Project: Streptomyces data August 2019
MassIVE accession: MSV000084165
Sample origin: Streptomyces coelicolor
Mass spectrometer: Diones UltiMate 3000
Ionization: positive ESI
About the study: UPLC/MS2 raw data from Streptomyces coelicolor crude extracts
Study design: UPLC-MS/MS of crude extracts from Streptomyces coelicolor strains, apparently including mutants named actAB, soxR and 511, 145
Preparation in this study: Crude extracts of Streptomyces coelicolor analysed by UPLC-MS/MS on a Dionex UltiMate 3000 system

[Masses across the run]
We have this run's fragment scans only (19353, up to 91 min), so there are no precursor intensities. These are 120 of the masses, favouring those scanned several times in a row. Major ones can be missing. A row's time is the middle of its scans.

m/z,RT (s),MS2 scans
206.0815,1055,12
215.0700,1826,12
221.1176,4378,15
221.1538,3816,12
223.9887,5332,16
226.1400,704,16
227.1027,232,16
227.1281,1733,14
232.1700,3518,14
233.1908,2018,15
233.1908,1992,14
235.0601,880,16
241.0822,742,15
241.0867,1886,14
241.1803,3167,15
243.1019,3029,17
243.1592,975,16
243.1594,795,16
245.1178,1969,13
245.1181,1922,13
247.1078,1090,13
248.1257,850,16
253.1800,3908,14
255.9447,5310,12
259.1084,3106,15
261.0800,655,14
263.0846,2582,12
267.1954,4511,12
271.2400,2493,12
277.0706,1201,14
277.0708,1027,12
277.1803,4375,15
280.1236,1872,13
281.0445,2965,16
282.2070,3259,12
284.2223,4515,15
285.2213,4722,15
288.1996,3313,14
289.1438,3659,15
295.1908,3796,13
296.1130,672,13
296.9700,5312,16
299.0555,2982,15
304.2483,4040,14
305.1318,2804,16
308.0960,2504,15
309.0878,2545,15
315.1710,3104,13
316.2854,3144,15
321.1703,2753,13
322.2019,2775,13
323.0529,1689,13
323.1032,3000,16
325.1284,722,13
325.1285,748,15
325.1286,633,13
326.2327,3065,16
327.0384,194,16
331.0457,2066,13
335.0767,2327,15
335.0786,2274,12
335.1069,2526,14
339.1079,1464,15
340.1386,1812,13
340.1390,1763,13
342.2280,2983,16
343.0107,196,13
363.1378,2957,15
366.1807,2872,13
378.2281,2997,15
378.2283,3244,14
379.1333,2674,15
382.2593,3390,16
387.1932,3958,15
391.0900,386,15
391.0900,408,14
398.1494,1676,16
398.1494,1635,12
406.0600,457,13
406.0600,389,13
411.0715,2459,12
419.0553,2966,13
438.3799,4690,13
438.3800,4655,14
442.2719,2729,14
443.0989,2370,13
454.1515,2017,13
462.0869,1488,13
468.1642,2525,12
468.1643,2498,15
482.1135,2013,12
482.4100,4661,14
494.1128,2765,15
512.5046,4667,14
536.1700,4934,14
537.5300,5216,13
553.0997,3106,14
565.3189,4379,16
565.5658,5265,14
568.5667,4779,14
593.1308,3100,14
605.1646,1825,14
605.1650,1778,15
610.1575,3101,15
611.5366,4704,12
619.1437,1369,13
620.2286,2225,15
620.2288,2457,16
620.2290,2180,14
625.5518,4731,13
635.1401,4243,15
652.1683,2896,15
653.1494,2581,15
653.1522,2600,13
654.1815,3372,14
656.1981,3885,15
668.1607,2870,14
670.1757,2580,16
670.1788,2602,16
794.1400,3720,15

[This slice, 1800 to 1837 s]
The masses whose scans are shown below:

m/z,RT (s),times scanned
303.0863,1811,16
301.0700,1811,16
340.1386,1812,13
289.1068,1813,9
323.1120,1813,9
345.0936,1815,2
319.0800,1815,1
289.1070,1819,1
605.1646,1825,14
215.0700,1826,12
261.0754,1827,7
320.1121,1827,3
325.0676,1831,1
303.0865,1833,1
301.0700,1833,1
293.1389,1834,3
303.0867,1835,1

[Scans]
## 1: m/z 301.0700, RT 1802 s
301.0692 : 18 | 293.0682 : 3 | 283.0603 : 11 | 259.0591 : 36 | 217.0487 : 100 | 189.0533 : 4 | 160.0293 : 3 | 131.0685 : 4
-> Ion formula C16H13O6+; adduct and structure open. Estimated probability 1.00.
Fragment ions: 189.0533 = C11H9O3+ | 217.0487 = C12H9O4+ (C4H4O2 lost) | 259.0591 = C14H11O5+ (C2H2O lost) | 283.0603 = C16H11O5+ (H2O lost) | 301.0692 = C16H13O6+ precursor

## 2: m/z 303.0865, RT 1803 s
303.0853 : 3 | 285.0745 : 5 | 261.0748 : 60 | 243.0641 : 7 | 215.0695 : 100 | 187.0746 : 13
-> Likely formula C16H14O6 ([M+H]+, ion C16H15O6+). Estimated probability 0.97.
Fragment ions: 187.0746 = C12H11O2+ | 215.0695 = C13H11O3+ (C3H4O3 lost) | 243.0641 = C14H11O4+ (C2H4O2 lost) | 261.0748 = C14H13O5+ (C2H2O lost) | 285.0745 = C16H13O5+ (H2O lost) | 303.0853 = C16H15O6+ precursor

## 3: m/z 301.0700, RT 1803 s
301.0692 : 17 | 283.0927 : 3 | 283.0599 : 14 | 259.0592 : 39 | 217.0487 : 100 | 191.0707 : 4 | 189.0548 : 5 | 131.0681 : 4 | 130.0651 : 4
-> Ion formula C16H13O6+; adduct and structure open. Estimated probability 1.00.
Fragment ions: 189.0548 = C11H9O3+ | 217.0487 = C12H9O4+ (C4H4O2 lost) | 259.0592 = C14H11O5+ (C2H2O lost) | 283.0599 = C16H11O5+ (H2O lost) | 301.0692 = C16H13O6+ precursor

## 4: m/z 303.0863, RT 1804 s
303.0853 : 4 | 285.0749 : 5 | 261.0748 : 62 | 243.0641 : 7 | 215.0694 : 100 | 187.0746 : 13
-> Likely formula C16H14O6 ([M+H]+, ion C16H15O6+). Estimated probability 0.97.
Fragment ions: 187.0746 = C12H11O2+ | 215.0694 = C13H11O3+ (C3H4O3 lost) | 243.0641 = C14H11O4+ (C2H4O2 lost) | 261.0748 = C14H13O5+ (C2H2O lost) | 285.0749 = C16H13O5+ (H2O lost) | 303.0853 = C16H15O6+ precursor

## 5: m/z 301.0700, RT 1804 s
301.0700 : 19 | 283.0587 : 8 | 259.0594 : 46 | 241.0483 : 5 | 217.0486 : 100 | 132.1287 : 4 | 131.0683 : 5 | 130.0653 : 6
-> Ion formula C16H13O6+; adduct and structure open. Estimated probability 1.00.
Fragment ions: 217.0486 = C12H9O4+ (C4H4O2 lost) | 241.0483 = C14H9O4+ (C2H4O2 lost) | 259.0594 = C14H11O5+ (C2H2O lost) | 283.0587 = C16H11O5+ (H2O lost) | 301.0700 = C16H13O6+ precursor

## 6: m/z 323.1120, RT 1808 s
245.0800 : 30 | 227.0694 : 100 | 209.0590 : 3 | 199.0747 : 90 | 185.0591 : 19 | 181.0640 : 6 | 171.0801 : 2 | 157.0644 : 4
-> Likely formula C16H18O7 ([M+H]+, ion C16H19O7+). Estimated probability 0.87.
Structure candidates for C16H18O7 [M+H]+, most likely first: CC(=O)OC(CC(=O)O)CC1CC(=O)c2c(O)cccc2C1O (in silico) 0.12 | other 0.88
Fragment ions: 181.0640 = C13H9O+ | 185.0591 = C12H9O2+ | 199.0747 = C13H11O2+ | 227.0694 = C14H11O3+ | 245.0800 = C14H13O4+ (C2H6O3 lost)

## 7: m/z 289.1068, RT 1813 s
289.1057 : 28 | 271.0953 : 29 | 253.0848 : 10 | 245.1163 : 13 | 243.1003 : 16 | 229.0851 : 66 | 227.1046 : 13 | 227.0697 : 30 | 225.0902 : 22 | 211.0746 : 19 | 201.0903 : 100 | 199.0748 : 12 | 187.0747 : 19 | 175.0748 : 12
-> Ion formula C16H17O5+; adduct and structure open. Estimated probability 1.00.
Fragment ions: 175.0748 = C11H11O2+ | 187.0747 = C12H11O2+ | 199.0748 = C13H11O2+ (C3H6O3 lost) | 201.0903 = C13H13O2+ (C3H4O3 lost) | 211.0746 = C14H11O2+ (C2H6O3 lost) | 225.0902 = C15H13O2+ (CH2O2 + H2O lost) | 227.0697 = C14H11O3+ (C2H6O2 lost) | 229.0851 = C14H13O3+ (C2H4O2 lost) | 243.1003 = C15H15O3+ (CH2O2 lost) | 245.1163 = C15H17O3+ (CO2 lost) | 253.0848 = C16H13O3+ (2 H2O lost) | 271.0953 = C16H15O4+ (H2O lost) | 289.1057 = C16H17O5+ precursor

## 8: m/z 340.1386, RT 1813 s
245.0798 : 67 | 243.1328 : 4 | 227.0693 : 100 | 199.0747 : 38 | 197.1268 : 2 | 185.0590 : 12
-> Appears at about the same time as scan 6, and the two masses fit one molecule, C16H18O7, as [M+H]+ there and [M+NH4]+ here. The ion is then C16H22NO7+.
Fragment ions: 185.0590 = C12H9O2+ | 199.0747 = C13H11O2+ | 227.0693 = C14H11O3+ | 245.0798 = C14H13O4+

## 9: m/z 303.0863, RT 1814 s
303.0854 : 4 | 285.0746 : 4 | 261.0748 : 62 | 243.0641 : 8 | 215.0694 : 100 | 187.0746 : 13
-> Ion formula C16H15O6+; adduct and structure open. Estimated probability 1.00.
Fragment ions: 187.0746 = C12H11O2+ | 215.0694 = C13H11O3+ (C3H4O3 lost) | 243.0641 = C14H11O4+ (C2H4O2 lost) | 261.0748 = C14H13O5+ (C2H2O lost) | 285.0746 = C16H13O5+ (H2O lost) | 303.0854 = C16H15O6+ precursor

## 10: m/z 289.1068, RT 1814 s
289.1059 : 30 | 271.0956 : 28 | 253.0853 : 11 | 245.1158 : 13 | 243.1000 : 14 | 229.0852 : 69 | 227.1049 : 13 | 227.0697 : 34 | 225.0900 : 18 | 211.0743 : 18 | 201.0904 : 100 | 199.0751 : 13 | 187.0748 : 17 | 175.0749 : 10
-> Ion formula C16H17O5+; adduct and structure open. Estimated probability 1.00.
Fragment ions: 175.0749 = C11H11O2+ | 187.0748 = C12H11O2+ | 199.0751 = C13H11O2+ (C3H6O3 lost) | 201.0904 = C13H13O2+ (C3H4O3 lost) | 211.0743 = C14H11O2+ (C2H6O3 lost) | 225.0900 = C15H13O2+ (CH2O2 + H2O lost) | 227.0697 = C14H11O3+ (C2H6O2 lost) | 229.0852 = C14H13O3+ (C2H4O2 lost) | 243.1000 = C15H15O3+ (CH2O2 lost) | 245.1158 = C15H17O3+ (CO2 lost) | 253.0853 = C16H13O3+ (2 H2O lost) | 271.0956 = C16H15O4+ (H2O lost) | 289.1059 = C16H17O5+ precursor

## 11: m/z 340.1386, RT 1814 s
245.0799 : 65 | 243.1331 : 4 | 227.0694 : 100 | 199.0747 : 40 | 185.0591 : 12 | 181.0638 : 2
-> Appears at about the same time as scan 6, and together they fit one molecule, C16H18O7, as [M+H]+ there and [M+NH4]+ here. That would make the ion C16H22NO7+.
Fragment ions: 185.0591 = C12H9O2+ | 199.0747 = C13H11O2+ | 227.0694 = C14H11O3+ | 245.0799 = C14H13O4+

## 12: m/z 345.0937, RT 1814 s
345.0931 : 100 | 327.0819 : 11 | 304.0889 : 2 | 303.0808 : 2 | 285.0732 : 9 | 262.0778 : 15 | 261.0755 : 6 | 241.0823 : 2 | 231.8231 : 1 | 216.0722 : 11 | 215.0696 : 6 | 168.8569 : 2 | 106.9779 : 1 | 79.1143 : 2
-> Comes out with scan 6, and the two masses fit one molecule, C16H18O7, as [M+H]+ there and [M+Na]+ here. The ion is then C16H18NaO7+.
Fragment ions: 215.0696 = C13H11O3+ | 241.0823 = C13H14NaO3+ | 261.0755 = C14H13O5+ (C2H5NaO2 lost) | 285.0732 = C14H14NaO5+ (C2H4O2 lost) | 327.0819 = C16H16NaO6+ (H2O lost) | 345.0931 = C16H18NaO7+ precursor

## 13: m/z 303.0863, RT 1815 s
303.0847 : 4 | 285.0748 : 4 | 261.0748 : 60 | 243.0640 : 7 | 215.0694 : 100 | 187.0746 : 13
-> Ion formula C16H15O6+; adduct and structure open. Estimated probability 1.00.
Fragment ions: 187.0746 = C12H11O2+ | 215.0694 = C13H11O3+ (C3H4O3 lost) | 243.0640 = C14H11O4+ (C2H4O2 lost) | 261.0748 = C14H13O5+ (C2H2O lost) | 303.0847 = C16H15O6+ precursor

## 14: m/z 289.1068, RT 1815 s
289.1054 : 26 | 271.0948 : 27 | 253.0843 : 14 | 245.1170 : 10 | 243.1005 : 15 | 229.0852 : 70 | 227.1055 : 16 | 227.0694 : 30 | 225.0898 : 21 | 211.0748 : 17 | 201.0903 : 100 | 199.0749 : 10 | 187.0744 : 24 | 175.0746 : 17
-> Ion formula C16H17O5+; adduct and structure open. Estimated probability 1.00.
Structure candidates for C16H16O5 [M+H]+, most likely first: 5-Deoxodihydrokalafungin, CC1OC(CC(=O)O)CC2=C1C(=O)c1c(O)cccc1C2 0.18 | other 0.82
Fragment ions: 175.0746 = C11H11O2+ | 187.0744 = C12H11O2+ | 199.0749 = C13H11O2+ (C3H6O3 lost) | 201.0903 = C13H13O2+ (C3H4O3 lost) | 211.0748 = C14H11O2+ (C2H6O3 lost) | 225.0898 = C15H13O2+ (CH2O2 + H2O lost) | 227.0694 = C14H11O3+ (C2H6O2 lost) | 227.1055 = C15H15O2+ (CH2O3 lost) | 229.0852 = C14H13O3+ (C2H4O2 lost) | 243.1005 = C15H15O3+ (CH2O2 lost) | 245.1170 = C15H17O3+ (CO2 lost) | 253.0843 = C16H13O3+ (2 H2O lost) | 271.0948 = C16H15O4+ (H2O lost) | 289.1054 = C16H17O5+ precursor

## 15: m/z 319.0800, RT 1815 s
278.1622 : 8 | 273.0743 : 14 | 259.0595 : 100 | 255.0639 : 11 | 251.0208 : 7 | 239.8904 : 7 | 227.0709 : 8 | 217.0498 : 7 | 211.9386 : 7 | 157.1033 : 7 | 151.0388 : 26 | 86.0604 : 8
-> Likely formula C16H14O7 ([M+H]+, ion C16H15O7+). Estimated probability 0.93.
Structure candidates for C16H14O7 [M+H]+, most likely first: COC(=O)C1c2c(oc3cc(CO)cc(O)c3c2=O)C=CC1O 0.37 | conioxepinol A, COC(=O)C1c2c(oc3cc(C)cc(O)c3c2=O)OC=CC1O 0.11 | other 0.52
Fragment ions: 151.0388 = C8H7O3+ | 217.0498 = C12H9O4+ | 227.0709 = C14H11O3+ (C2H4O4 lost) | 255.0639 = C15H11O4+ (CH2O2 + H2O lost) | 259.0595 = C14H11O5+ (C2H4O2 lost) | 273.0743 = C15H13O5+ (CH2O2 lost)

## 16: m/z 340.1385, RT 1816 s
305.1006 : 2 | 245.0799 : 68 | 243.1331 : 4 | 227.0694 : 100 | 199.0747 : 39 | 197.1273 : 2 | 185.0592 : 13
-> Comes out with scan 6, and together they fit one molecule, C16H18O7, as [M+H]+ there and [M+NH4]+ here. That would make the ion C16H22NO7+.
Fragment ions: 185.0592 = C12H9O2+ | 199.0747 = C13H11O2+ | 227.0694 = C14H11O3+ | 245.0799 = C14H13O4+

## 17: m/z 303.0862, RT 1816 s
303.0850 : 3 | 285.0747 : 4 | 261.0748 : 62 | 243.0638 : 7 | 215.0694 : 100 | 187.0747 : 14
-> Ion formula C16H15O6+; adduct and structure open. Estimated probability 1.00.
Fragment ions: 187.0747 = C12H11O2+ | 215.0694 = C13H11O3+ (C3H4O3 lost) | 243.0638 = C14H11O4+ (C2H4O2 lost) | 261.0748 = C14H13O5+ (C2H2O lost) | 285.0747 = C16H13O5+ (H2O lost) | 303.0850 = C16H15O6+ precursor

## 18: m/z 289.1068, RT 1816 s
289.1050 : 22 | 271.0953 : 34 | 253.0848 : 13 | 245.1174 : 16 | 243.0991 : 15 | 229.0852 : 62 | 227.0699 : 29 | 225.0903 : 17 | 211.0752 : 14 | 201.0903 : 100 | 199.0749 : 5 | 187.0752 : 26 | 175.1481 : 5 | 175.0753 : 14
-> Ion formula C16H17O5+; adduct and structure open. Estimated probability 1.00.
Structure candidates for C16H16O5 [M+H]+, most likely first: 5-Deoxodihydrokalafungin, CC1OC(CC(=O)O)CC2=C1C(=O)c1c(O)cccc1C2 0.18 | other 0.82
Fragment ions: 175.0753 = C11H11O2+ | 187.0752 = C12H11O2+ | 199.0749 = C13H11O2+ (C3H6O3 lost) | 201.0903 = C13H13O2+ (C3H4O3 lost) | 211.0752 = C14H11O2+ (C2H6O3 lost) | 225.0903 = C15H13O2+ (CH2O2 + H2O lost) | 227.0699 = C14H11O3+ (C2H6O2 lost) | 229.0852 = C14H13O3+ (C2H4O2 lost) | 245.1174 = C15H17O3+ (CO2 lost) | 253.0848 = C16H13O3+ (2 H2O lost) | 271.0953 = C16H15O4+ (H2O lost) | 289.1050 = C16H17O5+ precursor

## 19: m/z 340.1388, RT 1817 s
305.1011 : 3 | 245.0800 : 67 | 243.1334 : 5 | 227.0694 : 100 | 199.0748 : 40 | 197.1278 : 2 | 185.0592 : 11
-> Appears at about the same time as scan 6, and the two masses fit one molecule, C16H18O7, as [M+H]+ there and [M+NH4]+ here. That would make the ion C16H22NO7+.
Fragment ions: 185.0592 = C12H9O2+ | 199.0748 = C13H11O2+ | 227.0694 = C14H11O3+ | 245.0800 = C14H13O4+

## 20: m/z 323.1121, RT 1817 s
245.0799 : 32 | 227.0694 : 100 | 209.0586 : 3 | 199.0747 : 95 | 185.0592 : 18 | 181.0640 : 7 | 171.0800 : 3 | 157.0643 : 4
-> Likely formula C16H18O7 ([M+H]+, ion C16H19O7+). Estimated probability 0.87.
Structure candidates for C16H18O7 [M+H]+, most likely first: CC(=O)OC(CC(=O)O)CC1CC(=O)c2c(O)cccc2C1O (in silico) 0.12 | other 0.88
Fragment ions: 181.0640 = C13H9O+ | 185.0592 = C12H9O2+ | 199.0747 = C13H11O2+ | 227.0694 = C14H11O3+ | 245.0799 = C14H13O4+ (C2H6O3 lost)

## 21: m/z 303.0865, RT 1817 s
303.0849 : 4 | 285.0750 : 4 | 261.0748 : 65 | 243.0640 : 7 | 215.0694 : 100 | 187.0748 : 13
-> Ion formula C16H15O6+; adduct and structure open. Estimated probability 1.00.
Fragment ions: 187.0748 = C12H11O2+ | 215.0694 = C13H11O3+ (C3H4O3 lost) | 243.0640 = C14H11O4+ (C2H4O2 lost) | 261.0748 = C14H13O5+ (C2H2O lost) | 285.0750 = C16H13O5+ (H2O lost) | 303.0849 = C16H15O6+ precursor

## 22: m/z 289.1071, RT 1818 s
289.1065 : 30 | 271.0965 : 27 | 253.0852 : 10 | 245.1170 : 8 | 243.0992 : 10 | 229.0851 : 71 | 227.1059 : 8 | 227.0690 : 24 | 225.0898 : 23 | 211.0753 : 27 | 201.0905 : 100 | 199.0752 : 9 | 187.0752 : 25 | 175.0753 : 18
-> Ion formula C16H17O5+; adduct and structure open. Estimated probability 1.00.
Structure candidates for C16H16O5 [M+H]+, most likely first: 5-Deoxodihydrokalafungin, CC1OC(CC(=O)O)CC2=C1C(=O)c1c(O)cccc1C2 0.18 | other 0.82
Fragment ions: 175.0753 = C11H11O2+ | 187.0752 = C12H11O2+ | 199.0752 = C13H11O2+ (C3H6O3 lost) | 201.0905 = C13H13O2+ (C3H4O3 lost) | 211.0753 = C14H11O2+ (C2H6O3 lost) | 225.0898 = C15H13O2+ (CH2O2 + H2O lost) | 227.0690 = C14H11O3+ (C2H6O2 lost) | 227.1059 = C15H15O2+ (CH2O3 lost) | 229.0851 = C14H13O3+ (C2H4O2 lost) | 245.1170 = C15H17O3+ (CO2 lost) | 253.0852 = C16H13O3+ (2 H2O lost) | 271.0965 = C16H15O4+ (H2O lost) | 289.1065 = C16H17O5+ precursor

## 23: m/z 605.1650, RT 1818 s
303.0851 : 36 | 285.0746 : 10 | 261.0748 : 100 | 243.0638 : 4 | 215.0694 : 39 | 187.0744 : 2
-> Best ion formula, uncertain: C32H29O12+. Estimated probability 0.86.
Fragment ions: 215.0694 = C13H11O3+ | 261.0748 = C14H13O5+ | 285.0746 = C16H13O5+ | 303.0851 = C16H15O6+

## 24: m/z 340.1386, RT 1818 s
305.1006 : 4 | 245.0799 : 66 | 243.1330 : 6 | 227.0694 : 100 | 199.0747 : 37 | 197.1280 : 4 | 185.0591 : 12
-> Comes out with scan 6, and together they fit one molecule, C16H18O7, as [M+H]+ there and [M+NH4]+ here. So this ion is probably C16H22NO7+.
Fragment ions: 185.0591 = C12H9O2+ | 199.0747 = C13H11O2+ | 227.0694 = C14H11O3+ | 245.0799 = C14H13O4+

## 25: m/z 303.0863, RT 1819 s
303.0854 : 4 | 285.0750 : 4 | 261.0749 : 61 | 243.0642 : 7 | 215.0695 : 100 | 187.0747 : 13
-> Ion formula C16H15O6+; adduct and structure open. Estimated probability 1.00.
Fragment ions: 187.0747 = C12H11O2+ | 215.0695 = C13H11O3+ (C3H4O3 lost) | 243.0642 = C14H11O4+ (C2H4O2 lost) | 261.0749 = C14H13O5+ (C2H2O lost) | 303.0854 = C16H15O6+ precursor

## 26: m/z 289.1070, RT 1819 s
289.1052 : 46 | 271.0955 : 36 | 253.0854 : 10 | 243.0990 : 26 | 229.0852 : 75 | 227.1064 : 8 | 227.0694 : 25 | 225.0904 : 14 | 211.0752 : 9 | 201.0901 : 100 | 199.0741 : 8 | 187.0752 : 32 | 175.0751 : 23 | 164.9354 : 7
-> Ion formula C16H17O5+; adduct and structure open. Estimated probability 1.00.
Structure candidates for C16H16O5 [M+H]+, most likely first: 5-Deoxodihydrokalafungin, CC1OC(CC(=O)O)CC2=C1C(=O)c1c(O)cccc1C2 0.18 | other 0.82
Fragment ions: 175.0751 = C11H11O2+ | 187.0752 = C12H11O2+ | 199.0741 = C13H11O2+ (C3H6O3 lost) | 201.0901 = C13H13O2+ (C3H4O3 lost) | 211.0752 = C14H11O2+ (C2H6O3 lost) | 225.0904 = C15H13O2+ (CH2O2 + H2O lost) | 227.0694 = C14H11O3+ (C2H6O2 lost) | 227.1064 = C15H15O2+ (CH2O3 lost) | 229.0852 = C14H13O3+ (C2H4O2 lost) | 253.0854 = C16H13O3+ (2 H2O lost) | 271.0955 = C16H15O4+ (H2O lost) | 289.1052 = C16H17O5+ precursor

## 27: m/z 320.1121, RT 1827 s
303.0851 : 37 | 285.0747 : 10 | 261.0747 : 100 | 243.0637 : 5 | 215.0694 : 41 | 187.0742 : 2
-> Likely formula C16H14O6 ([M+NH4]+, ion C16H18NO6+). Estimated probability 0.86.
Fragment ions: 215.0694 = C13H11O3+ | 243.0637 = C14H11O4+ (C2H7NO2 lost) | 261.0747 = C14H13O5+ (C2H5NO lost) | 285.0747 = C16H13O5+ (H2O + NH3 lost) | 303.0851 = C16H15O6+ (NH3 lost)

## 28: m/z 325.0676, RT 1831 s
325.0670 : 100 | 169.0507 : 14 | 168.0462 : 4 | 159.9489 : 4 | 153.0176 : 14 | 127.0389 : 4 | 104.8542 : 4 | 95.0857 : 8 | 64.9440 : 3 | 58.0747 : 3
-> Ion formula C16H14NaO6+; adduct and structure open. Another ion of the same compound would help confirm this.

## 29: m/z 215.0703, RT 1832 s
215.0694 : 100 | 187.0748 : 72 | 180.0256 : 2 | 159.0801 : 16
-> Ion formula C13H11O3+; adduct and structure open. Estimated probability 0.96.
Fragment ions: 159.0801 = C11H11O+ (C2O2 lost) | 187.0748 = C12H11O2+ (CO lost) | 215.0694 = C13H11O3+ precursor

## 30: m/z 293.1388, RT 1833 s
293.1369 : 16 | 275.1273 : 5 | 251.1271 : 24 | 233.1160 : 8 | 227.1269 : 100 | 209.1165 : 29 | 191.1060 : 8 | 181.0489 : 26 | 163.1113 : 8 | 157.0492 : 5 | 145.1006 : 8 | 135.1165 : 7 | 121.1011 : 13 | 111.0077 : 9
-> Likely formula C16H20O5 ([M+H]+, ion C16H21O5+). Estimated probability 0.88.
Fragment ions: 111.0077 = C5H3O3+ | 121.1011 = C9H13+ | 135.1165 = C10H15+ | 145.1006 = C11H13+ | 157.0492 = C7H9O4+ | 163.1113 = C11H15O+ | 181.0489 = C9H9O4+ | 191.1060 = C12H15O2+ | 209.1165 = C12H17O3+ (C4H4O2 lost) | 227.1269 = C12H19O4+ (C4H2O lost) | 233.1160 = C14H17O3+ (C2H4O2 lost) | 251.1271 = C14H19O4+ (C2H2O lost) | 275.1273 = C16H19O4+ (H2O lost) | 293.1369 = C16H21O5+ precursor

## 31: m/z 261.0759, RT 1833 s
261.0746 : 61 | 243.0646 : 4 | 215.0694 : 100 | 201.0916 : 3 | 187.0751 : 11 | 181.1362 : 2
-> Ion formula C14H13O5+; adduct and structure open. Estimated probability 0.99.
Fragment ions: 187.0751 = C12H11O2+ (C2H2O3 lost) | 215.0694 = C13H11O3+ (CH2O2 lost) | 243.0646 = C14H11O4+ (H2O lost) | 261.0746 = C14H13O5+ precursor

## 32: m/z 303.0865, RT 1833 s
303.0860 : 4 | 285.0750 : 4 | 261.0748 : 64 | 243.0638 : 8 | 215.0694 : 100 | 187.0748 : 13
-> Ion formula C16H15O6+; adduct and structure open. Estimated probability 1.00.
Fragment ions: 187.0748 = C12H11O2+ | 215.0694 = C13H11O3+ (C3H4O3 lost) | 243.0638 = C14H11O4+ (C2H4O2 lost) | 261.0748 = C14H13O5+ (C2H2O lost) | 285.0750 = C16H13O5+ (H2O lost) | 303.0860 = C16H15O6+ precursor

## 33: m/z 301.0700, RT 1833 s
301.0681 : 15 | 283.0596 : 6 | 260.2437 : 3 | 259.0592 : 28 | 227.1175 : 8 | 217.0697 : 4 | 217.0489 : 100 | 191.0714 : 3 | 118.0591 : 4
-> Ion formula C16H13O6+; adduct and structure open. Estimated probability 1.00.
Fragment ions: 217.0489 = C12H9O4+ (C4H4O2 lost) | 259.0592 = C14H11O5+ (C2H2O lost) | 283.0596 = C16H11O5+ (H2O lost) | 301.0681 = C16H13O6+ precursor

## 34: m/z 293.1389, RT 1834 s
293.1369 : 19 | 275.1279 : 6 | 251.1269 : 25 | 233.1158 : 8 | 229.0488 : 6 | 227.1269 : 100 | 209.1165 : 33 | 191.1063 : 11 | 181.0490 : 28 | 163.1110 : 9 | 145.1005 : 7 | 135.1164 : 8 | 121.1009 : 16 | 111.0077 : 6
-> Likely formula C16H20O5 ([M+H]+, ion C16H21O5+). Estimated probability 0.88.
Fragment ions: 111.0077 = C5H3O3+ | 121.1009 = C9H13+ | 135.1164 = C10H15+ | 145.1005 = C11H13+ | 163.1110 = C11H15O+ | 181.0490 = C9H9O4+ | 191.1063 = C12H15O2+ | 209.1165 = C12H17O3+ (C4H4O2 lost) | 227.1269 = C12H19O4+ (C4H2O lost) | 233.1158 = C14H17O3+ (C2H4O2 lost) | 251.1269 = C14H19O4+ (C2H2O lost) | 275.1279 = C16H19O4+ (H2O lost) | 293.1369 = C16H21O5+ precursor

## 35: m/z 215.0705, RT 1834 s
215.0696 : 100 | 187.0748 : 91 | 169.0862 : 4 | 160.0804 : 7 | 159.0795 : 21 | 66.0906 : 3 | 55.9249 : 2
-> Ion formula C13H11O3+; adduct and structure open. Estimated probability 0.96.
Fragment ions: 159.0795 = C11H11O+ (C2O2 lost) | 187.0748 = C12H11O2+ (CO lost) | 215.0696 = C13H11O3+ precursor

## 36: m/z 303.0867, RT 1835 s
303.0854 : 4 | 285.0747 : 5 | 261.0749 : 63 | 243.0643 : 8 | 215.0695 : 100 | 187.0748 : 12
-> Ion formula C16H15O6+; adduct and structure open. Estimated probability 1.00.
Fragment ions: 187.0748 = C12H11O2+ | 215.0695 = C13H11O3+ (C3H4O3 lost) | 243.0643 = C14H11O4+ (C2H4O2 lost) | 261.0749 = C14H13O5+ (C2H2O lost) | 285.0747 = C16H13O5+ (H2O lost) | 303.0854 = C16H15O6+ precursor

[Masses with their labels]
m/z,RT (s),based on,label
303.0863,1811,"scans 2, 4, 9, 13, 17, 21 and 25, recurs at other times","probably C16H14O6 [M+H]+ (perhaps background, or a peak's tail)"
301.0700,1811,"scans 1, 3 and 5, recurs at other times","C16H13O6+ (perhaps background, or a peak's tail)"
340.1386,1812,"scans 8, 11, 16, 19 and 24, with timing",probably [M+NH4]+ of the molecule that gives 323.1120 (C16H18O7)
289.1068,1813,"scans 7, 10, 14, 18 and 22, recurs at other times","C16H17O5+ (perhaps background, or a peak's tail)"
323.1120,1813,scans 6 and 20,probably C16H18O7 [M+H]+
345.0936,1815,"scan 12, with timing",probably [M+Na]+ of the molecule that gives 323.1120 (C16H18O7)
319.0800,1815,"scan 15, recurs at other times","probably C16H14O7 [M+H]+ (perhaps background, or a peak's tail)"
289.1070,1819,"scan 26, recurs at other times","C16H17O5+ (perhaps background, or a peak's tail)"
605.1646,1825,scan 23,tentatively C32H29O12+
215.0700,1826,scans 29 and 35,C13H11O3+
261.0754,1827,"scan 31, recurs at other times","C14H13O5+ (perhaps background, or a peak's tail)"
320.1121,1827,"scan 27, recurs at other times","probably C16H14O6 [M+NH4]+ (perhaps background, or a peak's tail)"
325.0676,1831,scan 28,probably C16H14NaO6+
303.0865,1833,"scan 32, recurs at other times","C16H15O6+ (perhaps background, or a peak's tail)"
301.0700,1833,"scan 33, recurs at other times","C16H13O6+ (perhaps background, or a peak's tail)"
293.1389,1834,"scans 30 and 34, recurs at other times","probably C16H20O5 [M+H]+ (perhaps background, or a peak's tail)"
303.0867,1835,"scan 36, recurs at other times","C16H15O6+ (perhaps background, or a peak's tail)"

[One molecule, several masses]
- At 1813 s, 3 masses probably come from one molecule, C16H18O7: 323.1120 [M+H]+, 345.0936 [M+Na]+ and 340.1386 [M+NH4]+.